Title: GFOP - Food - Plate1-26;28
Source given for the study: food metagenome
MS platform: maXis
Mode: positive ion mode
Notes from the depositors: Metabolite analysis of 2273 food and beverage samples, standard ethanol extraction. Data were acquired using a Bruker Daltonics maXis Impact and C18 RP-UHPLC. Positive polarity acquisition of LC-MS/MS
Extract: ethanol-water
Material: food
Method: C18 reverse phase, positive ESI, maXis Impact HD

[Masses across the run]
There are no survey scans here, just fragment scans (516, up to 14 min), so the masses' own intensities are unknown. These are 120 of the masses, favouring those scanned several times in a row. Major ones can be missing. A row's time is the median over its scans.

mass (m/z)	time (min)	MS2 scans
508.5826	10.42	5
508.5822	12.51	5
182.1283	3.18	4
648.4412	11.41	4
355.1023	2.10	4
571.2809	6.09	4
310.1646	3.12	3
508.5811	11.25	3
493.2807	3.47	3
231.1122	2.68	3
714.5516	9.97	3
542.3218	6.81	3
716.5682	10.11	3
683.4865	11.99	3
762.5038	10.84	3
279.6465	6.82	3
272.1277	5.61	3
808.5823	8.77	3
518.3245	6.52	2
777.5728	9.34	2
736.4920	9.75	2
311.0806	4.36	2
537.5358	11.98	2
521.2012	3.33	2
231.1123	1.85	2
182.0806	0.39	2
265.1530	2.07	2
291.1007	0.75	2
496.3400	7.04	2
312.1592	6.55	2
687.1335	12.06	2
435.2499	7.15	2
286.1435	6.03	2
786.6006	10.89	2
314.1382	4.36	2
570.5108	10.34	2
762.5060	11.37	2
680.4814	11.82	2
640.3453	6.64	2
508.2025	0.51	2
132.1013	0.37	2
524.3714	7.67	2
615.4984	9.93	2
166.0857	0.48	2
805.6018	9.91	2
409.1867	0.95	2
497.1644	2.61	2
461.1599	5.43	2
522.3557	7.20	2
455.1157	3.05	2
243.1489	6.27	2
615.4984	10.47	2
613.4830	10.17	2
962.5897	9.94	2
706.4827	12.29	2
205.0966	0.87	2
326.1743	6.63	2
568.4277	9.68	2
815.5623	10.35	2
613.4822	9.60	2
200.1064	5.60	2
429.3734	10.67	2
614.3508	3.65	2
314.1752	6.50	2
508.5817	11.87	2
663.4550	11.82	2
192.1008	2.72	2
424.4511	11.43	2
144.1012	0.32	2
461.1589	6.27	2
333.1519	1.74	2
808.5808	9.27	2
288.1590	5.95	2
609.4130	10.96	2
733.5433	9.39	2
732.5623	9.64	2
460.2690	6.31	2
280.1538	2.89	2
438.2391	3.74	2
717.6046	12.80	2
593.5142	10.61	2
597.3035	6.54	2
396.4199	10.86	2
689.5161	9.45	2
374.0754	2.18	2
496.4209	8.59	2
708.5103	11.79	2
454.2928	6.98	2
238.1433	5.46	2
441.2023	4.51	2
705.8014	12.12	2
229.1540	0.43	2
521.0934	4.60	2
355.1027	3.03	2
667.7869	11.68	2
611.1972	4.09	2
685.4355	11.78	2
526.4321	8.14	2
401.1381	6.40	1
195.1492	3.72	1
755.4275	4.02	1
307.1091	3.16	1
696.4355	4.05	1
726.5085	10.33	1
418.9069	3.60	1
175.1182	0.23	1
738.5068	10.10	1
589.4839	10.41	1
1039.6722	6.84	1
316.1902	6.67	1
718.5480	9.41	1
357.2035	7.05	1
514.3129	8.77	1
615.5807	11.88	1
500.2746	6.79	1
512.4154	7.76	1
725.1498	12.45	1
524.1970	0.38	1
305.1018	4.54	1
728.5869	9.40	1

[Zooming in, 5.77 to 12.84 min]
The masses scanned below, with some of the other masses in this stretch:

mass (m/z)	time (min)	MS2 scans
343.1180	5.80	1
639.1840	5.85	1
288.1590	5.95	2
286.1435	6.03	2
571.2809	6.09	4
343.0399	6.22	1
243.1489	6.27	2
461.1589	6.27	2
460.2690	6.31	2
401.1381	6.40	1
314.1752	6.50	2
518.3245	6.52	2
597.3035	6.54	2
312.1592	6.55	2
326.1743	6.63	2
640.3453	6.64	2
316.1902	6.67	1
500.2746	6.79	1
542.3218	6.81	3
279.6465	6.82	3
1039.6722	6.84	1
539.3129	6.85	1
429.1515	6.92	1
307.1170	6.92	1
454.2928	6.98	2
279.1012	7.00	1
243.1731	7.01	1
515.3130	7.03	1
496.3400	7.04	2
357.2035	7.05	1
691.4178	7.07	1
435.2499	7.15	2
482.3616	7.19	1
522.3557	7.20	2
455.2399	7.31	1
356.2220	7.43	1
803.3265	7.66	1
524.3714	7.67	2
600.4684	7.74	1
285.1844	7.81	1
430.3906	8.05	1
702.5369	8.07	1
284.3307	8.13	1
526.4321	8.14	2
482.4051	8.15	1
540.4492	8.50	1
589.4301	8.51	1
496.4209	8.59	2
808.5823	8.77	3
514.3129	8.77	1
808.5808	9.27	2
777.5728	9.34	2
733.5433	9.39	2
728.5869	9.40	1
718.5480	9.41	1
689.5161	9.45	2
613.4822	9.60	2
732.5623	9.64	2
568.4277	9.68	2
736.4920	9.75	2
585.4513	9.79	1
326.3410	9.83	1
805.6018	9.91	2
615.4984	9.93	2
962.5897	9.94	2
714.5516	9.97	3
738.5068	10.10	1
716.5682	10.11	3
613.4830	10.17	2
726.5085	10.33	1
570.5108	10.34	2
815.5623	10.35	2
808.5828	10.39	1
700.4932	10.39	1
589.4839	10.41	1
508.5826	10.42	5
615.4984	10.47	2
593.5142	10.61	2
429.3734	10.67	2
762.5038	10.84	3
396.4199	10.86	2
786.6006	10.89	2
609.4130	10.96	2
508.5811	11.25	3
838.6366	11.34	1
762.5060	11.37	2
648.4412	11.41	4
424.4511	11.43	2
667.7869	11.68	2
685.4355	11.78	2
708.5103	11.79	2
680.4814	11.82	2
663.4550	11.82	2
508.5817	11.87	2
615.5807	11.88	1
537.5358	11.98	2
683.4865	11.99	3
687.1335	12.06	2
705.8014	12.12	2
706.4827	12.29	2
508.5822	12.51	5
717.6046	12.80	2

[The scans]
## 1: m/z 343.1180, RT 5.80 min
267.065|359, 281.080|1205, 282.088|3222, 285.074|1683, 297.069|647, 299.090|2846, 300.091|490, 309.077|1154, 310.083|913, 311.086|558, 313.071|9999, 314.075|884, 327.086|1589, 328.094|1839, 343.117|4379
Level 2: Scutellarein tetramethyl ether | C19H18O6 | [M+H]+ | COc1ccc(-c2cc(=O)c3c(OC)c(OC)c(OC)cc3o2)cc1 Could also be zapotin (COc1cccc(OC)c1-c1cc(=O)c2c(OC)c(OC)ccc2o1). Belongs to Phenylpropanoids and polyketides > Flavonoids.

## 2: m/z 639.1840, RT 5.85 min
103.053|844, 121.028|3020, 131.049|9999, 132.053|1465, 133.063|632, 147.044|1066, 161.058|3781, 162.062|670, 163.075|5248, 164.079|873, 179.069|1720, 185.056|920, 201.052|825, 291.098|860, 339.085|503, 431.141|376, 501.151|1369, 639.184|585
C34H32NaO11+; most likely C34H32O11 as [M+Na]+. No structure assigned. Class: Furanoid lignans.
Ranked candidates for C34H32O11 [M+Na]+:
- COc1cc(C(O)C(COC(=O)c2ccc(O)cc2)Oc2ccc(C=CCOC(=O)c3ccc(O)cc3)cc2OC)ccc1O (in silico) (0.16)
- COc1ccc(C(O)C(COC(=O)c2ccc(O)cc2)Oc2ccc(C=CCOC(=O)c3ccc(O)cc3)cc2OC)cc1O (in silico) (0.08)
- other (0.76)

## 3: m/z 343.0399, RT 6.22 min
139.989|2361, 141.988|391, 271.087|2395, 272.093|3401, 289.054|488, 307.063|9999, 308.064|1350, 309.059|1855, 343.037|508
[M+H]+, C18H12Cl2N2O, O=C(Nc1ccccc1-c1ccc(Cl)cc1)c1cccnc1Cl, Boscalid [level 2]. Class: Benzene and substituted derivatives.

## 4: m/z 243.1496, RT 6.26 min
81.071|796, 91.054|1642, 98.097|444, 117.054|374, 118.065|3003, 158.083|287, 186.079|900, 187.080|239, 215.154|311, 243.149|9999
C15H19N2O+; most likely C15H18N2O as [M+H]+. No structure assigned.
Ranked candidates for C15H18N2O [M+H]+:
- CC(C)CCC1=NC(=Cc2ccccc2)C(=O)N1 (in silico) (0.10)
- other (0.90)

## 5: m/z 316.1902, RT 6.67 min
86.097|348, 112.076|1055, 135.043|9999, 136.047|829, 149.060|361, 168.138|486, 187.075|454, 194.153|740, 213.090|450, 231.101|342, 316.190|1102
Tentative: piperettine (C19H25NO3, [M+H]+), O=C(CCCCC=Cc1ccc2c(c1)OCO2)N1CCCCC1, or a close isomer. Belongs to Organoheterocyclic compounds > Benzodioxoles.

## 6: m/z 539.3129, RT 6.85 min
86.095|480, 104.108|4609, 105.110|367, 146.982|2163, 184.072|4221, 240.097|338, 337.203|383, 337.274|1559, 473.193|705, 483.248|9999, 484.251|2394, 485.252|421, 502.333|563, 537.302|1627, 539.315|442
Losses from the precursor: C4H8 to 483.248. Small ions: 104.108 C5H14NO+. Possible markers: 104.108 (choline).

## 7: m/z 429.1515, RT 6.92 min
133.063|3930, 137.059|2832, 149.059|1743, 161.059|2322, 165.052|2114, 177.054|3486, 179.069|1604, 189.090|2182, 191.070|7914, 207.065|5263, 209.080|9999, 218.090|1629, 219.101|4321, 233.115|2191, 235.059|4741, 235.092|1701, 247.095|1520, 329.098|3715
Fragment formulas: 329.098 C16H18NaO6+, 235.059 C12H11O5+, 219.101 C13H15O3+, 209.080 C11H13O4+, 207.065 C11H11O4+, 191.070 C11H11O3+. Tentatively CC=C(C)C(=O)OC(c1cc(OC)c2c(c1)OCO2)C(C)OC(=O)C1(C)OC1C or a related isomer (C21H26O8, [M+Na]+). Class: Benzodioxoles.
Ranked candidates for C21H26O8 [M+Na]+:
- CC=C(C)C(=O)OC(c1cc(OC)c2c(c1)OCO2)C(C)OC(=O)C1(C)OC1C (0.19)
- COc1cc(C(OC(=O)C=C(C)C)C(C)OC(=O)C2(C)OC2C)cc2c1OCO2 (0.14)
- other (0.67)

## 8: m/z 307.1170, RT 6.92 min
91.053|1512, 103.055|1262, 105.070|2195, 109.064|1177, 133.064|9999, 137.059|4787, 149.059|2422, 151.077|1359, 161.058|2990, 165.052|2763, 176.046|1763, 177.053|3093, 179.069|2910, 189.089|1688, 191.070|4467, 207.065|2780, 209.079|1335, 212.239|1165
Fragments: 191.070 C11H11O3+, 161.058 C10H9O2+, 137.059 C8H9O2+, 133.064 C9H9O+. Composition C16H19O6+; not identified further.

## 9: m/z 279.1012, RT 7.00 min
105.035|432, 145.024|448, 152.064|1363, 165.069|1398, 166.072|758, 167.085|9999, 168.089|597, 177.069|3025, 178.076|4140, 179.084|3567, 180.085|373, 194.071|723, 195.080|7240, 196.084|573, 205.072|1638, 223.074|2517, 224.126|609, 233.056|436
Assigned product ions: 195.080 C14H11O+, 179.084 C14H11+, 177.069 C14H9+, 167.085 C13H11+. Composition C18H15O3+; not identified further.
Ranked candidates for C18H14O3 [M+H]+:
- 2-ethoxy-3-phenylnaphthalene-1,4-dione, CCOC1=C(c2ccccc2)C(=O)c2ccccc2C1=O (0.29)
- other (0.71)

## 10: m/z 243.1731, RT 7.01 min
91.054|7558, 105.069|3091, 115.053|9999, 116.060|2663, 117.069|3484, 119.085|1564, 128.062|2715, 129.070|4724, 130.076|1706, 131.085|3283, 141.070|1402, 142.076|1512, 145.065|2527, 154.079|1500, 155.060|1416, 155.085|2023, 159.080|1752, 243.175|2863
Composition C17H23O+; not identified further.
Ranked candidates for C17H24O2 [M+H-H2O]+:
- falcarindiol, C=CC(O)C#CC#CC(O)C=CCCCCCCC (0.12)
- other (0.88)

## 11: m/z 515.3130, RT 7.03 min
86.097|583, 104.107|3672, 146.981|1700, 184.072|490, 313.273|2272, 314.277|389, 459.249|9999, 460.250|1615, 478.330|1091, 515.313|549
Losses from the precursor: C4H8 to 459.249. Small ions: 104.107 C5H14NO+, 86.097 C5H12N+. Possible markers: 104.107 (choline).

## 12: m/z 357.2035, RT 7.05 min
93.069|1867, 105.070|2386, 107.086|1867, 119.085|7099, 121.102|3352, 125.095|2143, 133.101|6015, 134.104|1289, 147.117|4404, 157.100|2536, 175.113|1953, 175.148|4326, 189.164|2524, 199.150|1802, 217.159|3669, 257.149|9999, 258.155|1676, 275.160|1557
C20H30NaO4+; most likely C20H30O4 as [M+Na]+. No structure assigned.
Ranked candidates for C20H30O4 [M+Na]+:
- Crispanone, CC=C(C)C(=O)OC1C=C(C)CCC2(O)C(C(C)C)CC(=O)C12C (0.18)
- Lapidine, CC=C(C)C(=O)OC1CC(C)=CC(=O)C2(C)CCC(O)(C(C)C)C12 (0.09)
- other (0.73)

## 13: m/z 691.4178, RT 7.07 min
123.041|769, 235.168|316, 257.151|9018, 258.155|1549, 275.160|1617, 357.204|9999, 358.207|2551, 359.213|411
Elutes with scan 12, and together they fit one molecule, C20H30O4, as [M+Na]+ there and [2M+Na]+ here. The ion is then C40H60NaO8+.

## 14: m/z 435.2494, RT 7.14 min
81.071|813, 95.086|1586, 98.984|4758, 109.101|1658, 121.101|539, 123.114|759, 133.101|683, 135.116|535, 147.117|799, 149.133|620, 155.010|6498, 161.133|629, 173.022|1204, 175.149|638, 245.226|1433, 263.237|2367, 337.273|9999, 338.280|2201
Losses from the precursor: H3PO4 to 337.273. Assigned ions: 337.273 C21H37O3+, 263.237 C18H31O+, 155.010 C3H8O5P+, 109.101 C8H13+, 98.984 H4O4P+, 95.086 C7H11+. A weak lead: LPA 18:2, C21H39O7P, [M+H]+.

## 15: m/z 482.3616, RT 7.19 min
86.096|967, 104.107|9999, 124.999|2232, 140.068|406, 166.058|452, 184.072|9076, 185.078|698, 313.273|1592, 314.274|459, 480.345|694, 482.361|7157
Peaks explained: 184.072 C5H15NO4P+, 124.999 C2H6O4P+, 104.107 C5H14NO+. Probably LPC O-16:0, C24H52NO6P, as [M+H]+.

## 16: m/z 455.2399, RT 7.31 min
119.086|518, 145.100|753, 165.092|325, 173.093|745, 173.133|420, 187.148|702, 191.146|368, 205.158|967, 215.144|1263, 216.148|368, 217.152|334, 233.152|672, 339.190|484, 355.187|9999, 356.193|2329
C25H36NaO6+; most likely C25H36O6 as [M+Na]+. No structure assigned. Class: Prenol lipids.

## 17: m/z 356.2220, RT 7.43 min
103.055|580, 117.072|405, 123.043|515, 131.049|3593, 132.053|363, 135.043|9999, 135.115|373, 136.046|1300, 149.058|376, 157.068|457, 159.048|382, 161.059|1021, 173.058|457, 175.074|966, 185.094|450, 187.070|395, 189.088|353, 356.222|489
Composition C22H30NO3+; not identified further. Class: Benzodioxoles. This scan alone may not settle the call.

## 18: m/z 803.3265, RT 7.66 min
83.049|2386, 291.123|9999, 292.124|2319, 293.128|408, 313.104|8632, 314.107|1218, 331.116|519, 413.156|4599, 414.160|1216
Assigned product ions: 313.104 C16H18NaO5+, 291.123 C16H19O5+, 83.049 C5H7O+. Composition C42H52NaO14+; not identified further. Class: Benzodioxoles.

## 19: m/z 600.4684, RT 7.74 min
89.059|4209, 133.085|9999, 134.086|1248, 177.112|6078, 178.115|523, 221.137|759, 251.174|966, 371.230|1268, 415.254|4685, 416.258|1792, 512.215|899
Likely Polidocanol, CCCCCCCCCCCCOCCOCCOCCOCCOCCOCCOCCOCCOCCO or a close isomer (C30H62O10, [M+NH4]+). Class: Organooxygen compounds.

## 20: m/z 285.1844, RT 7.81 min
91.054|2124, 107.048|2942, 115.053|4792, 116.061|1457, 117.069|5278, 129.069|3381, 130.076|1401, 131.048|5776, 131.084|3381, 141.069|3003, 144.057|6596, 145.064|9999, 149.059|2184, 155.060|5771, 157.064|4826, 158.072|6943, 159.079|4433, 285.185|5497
Peaks explained: 145.064 C10H9O+, 117.069 C9H9+. Composition C19H25O2+; not identified further.

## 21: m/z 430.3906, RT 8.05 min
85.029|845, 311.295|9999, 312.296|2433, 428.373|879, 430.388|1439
Assigned ions: 311.295 C20H39O2+, 85.029 C4H5O2+. Tentatively bis(2-hydroxyethyl)-methyl-(2-octadecanoyloxyethyl)azanium, CCCCCCCCCCCCCCCCCC(=O)OCC[N+](C)(CCO)CCO or a related isomer (C25H52NO4, [M]+).

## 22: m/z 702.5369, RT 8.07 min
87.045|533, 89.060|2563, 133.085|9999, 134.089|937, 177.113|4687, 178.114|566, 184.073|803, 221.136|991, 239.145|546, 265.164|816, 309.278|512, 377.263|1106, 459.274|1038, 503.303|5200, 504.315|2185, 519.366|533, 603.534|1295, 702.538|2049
Assigned ions: 503.303 C22H47O12+, 309.278 C20H37O2+, 265.164 C12H25O6+, 177.113 C8H17O4+, 133.085 C6H13O3+, 89.060 C4H9O2+. Best ion formula, uncertain: C35H76NO12+.
Ranked candidates for C35H72O12 [M+NH4]+:
- CCCCCCCCCCCCCOCCOCCOCCOCCOCCOCCOCCOCCOCCOCCOCCO (0.26)
- CCCCCCCCCCCC(C)OCCOCCOCCOCCOCCOCCOCCOCCOCCOCCOCCO (in silico) (0.04)
- other (0.70)

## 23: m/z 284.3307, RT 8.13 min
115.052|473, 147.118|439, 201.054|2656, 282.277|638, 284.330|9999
Best ion formula, uncertain: C19H42N+.

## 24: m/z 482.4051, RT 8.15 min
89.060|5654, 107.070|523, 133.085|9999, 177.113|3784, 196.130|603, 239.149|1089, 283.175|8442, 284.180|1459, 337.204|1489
C25H56NO7+; most likely C25H52O7 as [M+NH4]+. No structure assigned.
Ranked candidates for C25H52O7 [M+NH4]+:
- CCCCCCCCCCCCCOCCOCCOCCOCCOCCOCCO (0.24)
- CCCCCCCCCCCC(C)OCCOCCOCCOCCOCCOCCO (in silico) (0.08)
- other (0.68)

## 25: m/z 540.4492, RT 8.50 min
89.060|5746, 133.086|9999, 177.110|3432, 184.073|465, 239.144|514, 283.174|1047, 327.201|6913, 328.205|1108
Fragment formulas: 327.201 C14H31O8+, 283.174 C12H27O7+. Tentatively CCCCCCCCCCCCCCOCCOCCOCCOCCOCCOCCOCCO or a related isomer (C28H58O8, [M+NH4]+). Class: Organooxygen compounds.

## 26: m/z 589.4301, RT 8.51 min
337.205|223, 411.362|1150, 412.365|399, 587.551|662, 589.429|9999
Best ion formula, uncertain: C30H62NaO9+. Another ion of the same compound would help confirm this.

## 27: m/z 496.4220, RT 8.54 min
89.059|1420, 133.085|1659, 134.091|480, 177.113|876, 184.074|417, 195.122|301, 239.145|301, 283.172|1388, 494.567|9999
Best ion formula, uncertain: C26H58NO7+. Some main peaks are unassigned, so the spectrum may be mixed.

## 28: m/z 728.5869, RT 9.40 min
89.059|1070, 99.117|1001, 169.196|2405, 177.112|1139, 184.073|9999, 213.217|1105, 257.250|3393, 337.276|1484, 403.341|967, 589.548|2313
Small ions: 99.117 C7H15+, 89.059 C4H9O2+.

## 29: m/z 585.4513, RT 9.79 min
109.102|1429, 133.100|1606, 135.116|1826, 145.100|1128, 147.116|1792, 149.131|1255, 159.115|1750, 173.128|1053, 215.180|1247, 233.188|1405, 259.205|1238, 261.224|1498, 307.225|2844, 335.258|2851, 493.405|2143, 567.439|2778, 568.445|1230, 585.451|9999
Fragments: 567.439 C37H59O4+, 335.258 C21H35O3+, 307.225 C19H31O3+. Composition C37H61O5+; not identified further. Class: Glycerolipids.

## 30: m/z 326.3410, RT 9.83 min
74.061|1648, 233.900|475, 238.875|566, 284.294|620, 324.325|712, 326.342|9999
Peaks explained: 284.294 C18H38NO+, 74.061 C3H8NO+. Composition C21H44NO+; not identified further.

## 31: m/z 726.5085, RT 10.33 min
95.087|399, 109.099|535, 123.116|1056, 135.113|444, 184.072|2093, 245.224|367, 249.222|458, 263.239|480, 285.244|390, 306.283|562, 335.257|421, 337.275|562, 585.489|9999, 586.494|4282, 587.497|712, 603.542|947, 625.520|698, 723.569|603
Composition C40H73NO8P+; not identified further. Class: Glycerophospholipids.

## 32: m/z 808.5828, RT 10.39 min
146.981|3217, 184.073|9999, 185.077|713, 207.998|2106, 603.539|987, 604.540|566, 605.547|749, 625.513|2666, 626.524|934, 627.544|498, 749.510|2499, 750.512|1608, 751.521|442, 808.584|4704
Composition C44H84NNaO8P+; not identified further. Class: Glycerophospholipids. Another ion of the same compound would help confirm this.

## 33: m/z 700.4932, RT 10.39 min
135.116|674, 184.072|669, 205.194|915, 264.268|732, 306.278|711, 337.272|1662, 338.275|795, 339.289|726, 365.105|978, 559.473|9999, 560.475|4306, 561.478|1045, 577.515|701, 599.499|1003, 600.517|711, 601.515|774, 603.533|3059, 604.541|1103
Composition C38H71NO8P+; not identified further. Class: Glycerophospholipids.

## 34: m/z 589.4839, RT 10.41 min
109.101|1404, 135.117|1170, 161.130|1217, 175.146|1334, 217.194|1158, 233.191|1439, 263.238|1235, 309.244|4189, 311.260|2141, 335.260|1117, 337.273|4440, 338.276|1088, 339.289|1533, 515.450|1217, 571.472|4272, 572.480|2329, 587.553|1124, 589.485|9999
Fragments: 571.472 C37H63O4+, 339.289 C21H39O3+, 337.273 C21H37O3+, 263.238 C18H31O+, 135.117 C10H15+, 109.101 C8H13+. C37H65O5+; most likely C37H64O5 as [M+H]+. No structure assigned. Class: Glycerolipids.

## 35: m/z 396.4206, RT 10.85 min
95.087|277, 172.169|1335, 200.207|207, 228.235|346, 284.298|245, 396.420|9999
Composition C26H54NO+; not identified further.
Ranked candidates for C26H53NO [M+H]+:
- N-hexadecyldecanamide, CCCCCCCCCCCCCCCCNC(=O)CCCCCCCCC (0.40)
- N-dodecyltetradecanamide, CCCCCCCCCCCCCC(=O)NCCCCCCCCCCCC (0.19)
- CC(C)(C)CCCCCC(=O)NC(CC(C)(C)C)(CC(C)(C)C)CC(C)(C)C (0.04)
- N-hexadecyl-7,7-dimethyloctanamide, CCCCCCCCCCCCCCCCNC(=O)CCCCCC(C)(C)C (0.03)
- other (0.34)

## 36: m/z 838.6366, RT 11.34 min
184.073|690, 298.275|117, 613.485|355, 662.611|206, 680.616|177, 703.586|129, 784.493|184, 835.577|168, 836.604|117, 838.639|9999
Fragment formulas: 680.616 C42H82NO5+, 613.485 C39H65O5+, 298.275 C18H36NO2+, 184.073 C5H15NO4P+. Lipid: PC 40:4 (C48H88NO8P, [M+H]+). Sum composition; the individual chains are not resolved.

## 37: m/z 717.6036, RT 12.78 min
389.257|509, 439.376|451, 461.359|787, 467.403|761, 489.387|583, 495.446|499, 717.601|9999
Best ion formula, uncertain: C43H82NaO6+. This scan alone may not settle the call.

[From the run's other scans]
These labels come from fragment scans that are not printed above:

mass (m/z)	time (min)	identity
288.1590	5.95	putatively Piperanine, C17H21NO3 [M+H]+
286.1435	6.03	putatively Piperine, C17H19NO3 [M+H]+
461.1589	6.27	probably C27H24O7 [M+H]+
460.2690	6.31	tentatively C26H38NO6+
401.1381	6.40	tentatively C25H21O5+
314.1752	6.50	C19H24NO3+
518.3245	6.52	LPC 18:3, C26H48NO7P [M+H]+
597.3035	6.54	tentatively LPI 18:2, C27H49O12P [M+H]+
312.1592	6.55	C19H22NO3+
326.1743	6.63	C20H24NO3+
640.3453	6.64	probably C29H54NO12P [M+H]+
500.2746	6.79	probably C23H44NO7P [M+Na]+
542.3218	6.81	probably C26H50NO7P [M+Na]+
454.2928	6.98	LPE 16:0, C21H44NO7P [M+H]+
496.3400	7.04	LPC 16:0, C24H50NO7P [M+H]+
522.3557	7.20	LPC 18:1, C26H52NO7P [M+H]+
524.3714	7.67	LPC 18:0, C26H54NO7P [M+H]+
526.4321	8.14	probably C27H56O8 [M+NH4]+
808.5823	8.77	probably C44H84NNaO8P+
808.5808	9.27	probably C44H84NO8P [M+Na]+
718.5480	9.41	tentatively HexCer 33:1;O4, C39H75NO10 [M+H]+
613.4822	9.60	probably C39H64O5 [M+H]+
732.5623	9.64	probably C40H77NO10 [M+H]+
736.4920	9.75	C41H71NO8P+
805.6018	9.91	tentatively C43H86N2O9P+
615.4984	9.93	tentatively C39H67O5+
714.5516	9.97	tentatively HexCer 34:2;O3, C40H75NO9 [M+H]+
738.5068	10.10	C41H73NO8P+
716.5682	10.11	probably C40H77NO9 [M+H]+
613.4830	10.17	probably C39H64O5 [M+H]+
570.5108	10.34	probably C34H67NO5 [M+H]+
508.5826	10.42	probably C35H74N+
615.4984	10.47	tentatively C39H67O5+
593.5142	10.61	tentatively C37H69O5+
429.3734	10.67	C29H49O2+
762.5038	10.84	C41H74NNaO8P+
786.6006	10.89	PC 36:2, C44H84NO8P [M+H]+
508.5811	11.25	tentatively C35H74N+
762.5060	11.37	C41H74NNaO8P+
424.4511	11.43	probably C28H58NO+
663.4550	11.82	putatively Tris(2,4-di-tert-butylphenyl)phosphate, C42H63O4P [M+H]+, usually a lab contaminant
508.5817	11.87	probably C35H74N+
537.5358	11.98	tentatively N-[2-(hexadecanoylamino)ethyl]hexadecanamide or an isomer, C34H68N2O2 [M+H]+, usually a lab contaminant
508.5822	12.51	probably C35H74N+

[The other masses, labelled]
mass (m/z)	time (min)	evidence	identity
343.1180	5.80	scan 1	putatively Scutellarein tetramethyl ether or an isomer, C19H18O6 [M+H]+
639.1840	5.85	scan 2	probably C34H32O11 [M+Na]+
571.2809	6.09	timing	probably [2M+H]+ of the molecule that gives 286.1435 (putatively Piperine)
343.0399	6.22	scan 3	putatively Boscalid, C18H12Cl2N2O [M+H]+
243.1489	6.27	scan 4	probably C15H18N2O [M+H]+
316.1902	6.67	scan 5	tentatively piperettine or an isomer, C19H25NO3 [M+H]+
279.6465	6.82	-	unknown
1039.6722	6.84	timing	probably [2M+H]+ of the molecule that gives 542.3218 (C26H50NO7P)
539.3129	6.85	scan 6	unknown
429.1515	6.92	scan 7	tentatively CC=C(C)C(=O)OC(c1cc(OC)c2c(c1)OCO2)C(C)OC(=O)C1(C)OC1C or an isomer, C21H26O8 [M+Na]+
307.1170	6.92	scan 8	C16H19O6+
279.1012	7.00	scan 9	C18H15O3+
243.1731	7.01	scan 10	C17H23O+
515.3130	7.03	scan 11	unknown
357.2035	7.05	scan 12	probably C20H30O4 [M+Na]+
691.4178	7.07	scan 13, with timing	probably [2M+Na]+ of the molecule that gives 357.2035 (C20H30O4)
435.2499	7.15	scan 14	tentatively LPA 18:2, C21H39O7P [M+H]+
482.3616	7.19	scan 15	likely LPC O-16:0, C24H52NO6P [M+H]+
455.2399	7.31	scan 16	probably C25H36O6 [M+Na]+
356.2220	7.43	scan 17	probably C22H30NO3+
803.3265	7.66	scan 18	C42H52NaO14+
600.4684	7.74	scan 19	likely Polidocanol or an isomer, C30H62O10 [M+NH4]+, usually a lab contaminant
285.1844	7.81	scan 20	C19H25O2+
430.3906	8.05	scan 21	tentatively bis(2-hydroxyethyl)-methyl-(2-octadecanoyloxyethyl)azanium or an isomer, C25H52NO4 [M]+, usually a lab contaminant
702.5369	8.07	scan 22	tentatively C35H76NO12+
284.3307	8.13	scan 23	tentatively C19H42N+
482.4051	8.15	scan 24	probably C25H52O7 [M+NH4]+
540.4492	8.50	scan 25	tentatively CCCCCCCCCCCCCCOCCOCCOCCOCCOCCOCCOCCO or an isomer, C28H58O8 [M+NH4]+, usually a lab contaminant
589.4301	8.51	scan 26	tentatively C30H62NaO9+
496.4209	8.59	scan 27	tentatively C26H58NO7+ (the spectrum may be mixed)
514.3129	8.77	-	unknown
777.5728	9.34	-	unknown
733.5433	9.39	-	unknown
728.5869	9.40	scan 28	unknown
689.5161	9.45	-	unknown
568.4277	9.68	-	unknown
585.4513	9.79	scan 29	C37H61O5+
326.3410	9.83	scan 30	C21H44NO+
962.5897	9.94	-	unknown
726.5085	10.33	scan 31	C40H73NO8P+
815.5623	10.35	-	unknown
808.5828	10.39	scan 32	probably C44H84NNaO8P+
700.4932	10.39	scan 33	C38H71NO8P+
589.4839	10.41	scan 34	probably C37H64O5 [M+H]+
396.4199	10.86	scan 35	C26H54NO+
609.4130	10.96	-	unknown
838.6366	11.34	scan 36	PC 40:4, C48H88NO8P [M+H]+
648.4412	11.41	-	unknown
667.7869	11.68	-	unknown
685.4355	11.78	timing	probably [M+Na]+ of the molecule that gives 663.4550 (putatively Tris(2,4-di-tert-butylphenyl)phosphate), usually a lab contaminant
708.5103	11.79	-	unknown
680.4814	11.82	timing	probably [M+NH4]+ of the molecule that gives 663.4550 (putatively Tris(2,4-di-tert-butylphenyl)phosphate), usually a lab contaminant
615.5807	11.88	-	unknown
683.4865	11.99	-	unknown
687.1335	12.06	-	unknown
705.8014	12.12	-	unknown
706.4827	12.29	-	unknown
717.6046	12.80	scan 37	tentatively C43H82NaO6+

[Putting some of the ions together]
- At 6.03 min, 2 masses probably come from one molecule, putatively Piperine (C17H19NO3): 286.1435 [M+H]+ and 571.2809 [2M+H]+.
- At 6.81 min, 2 masses probably come from one molecule, C26H50NO7P: 542.3218 [M+Na]+ and 1039.6722 [2M+H]+.
- At 7.05 min, 2 masses probably come from one molecule, C20H30O4: 357.2035 [M+Na]+ and 691.4178 [2M+Na]+.
- At 11.82 min, 3 masses probably come from one molecule, putatively Tris(2,4-di-tert-butylphenyl)phosphate (C42H63O4P), usually a lab contaminant: 663.4550 [M+H]+, 685.4355 [M+Na]+ and 680.4814 [M+NH4]+.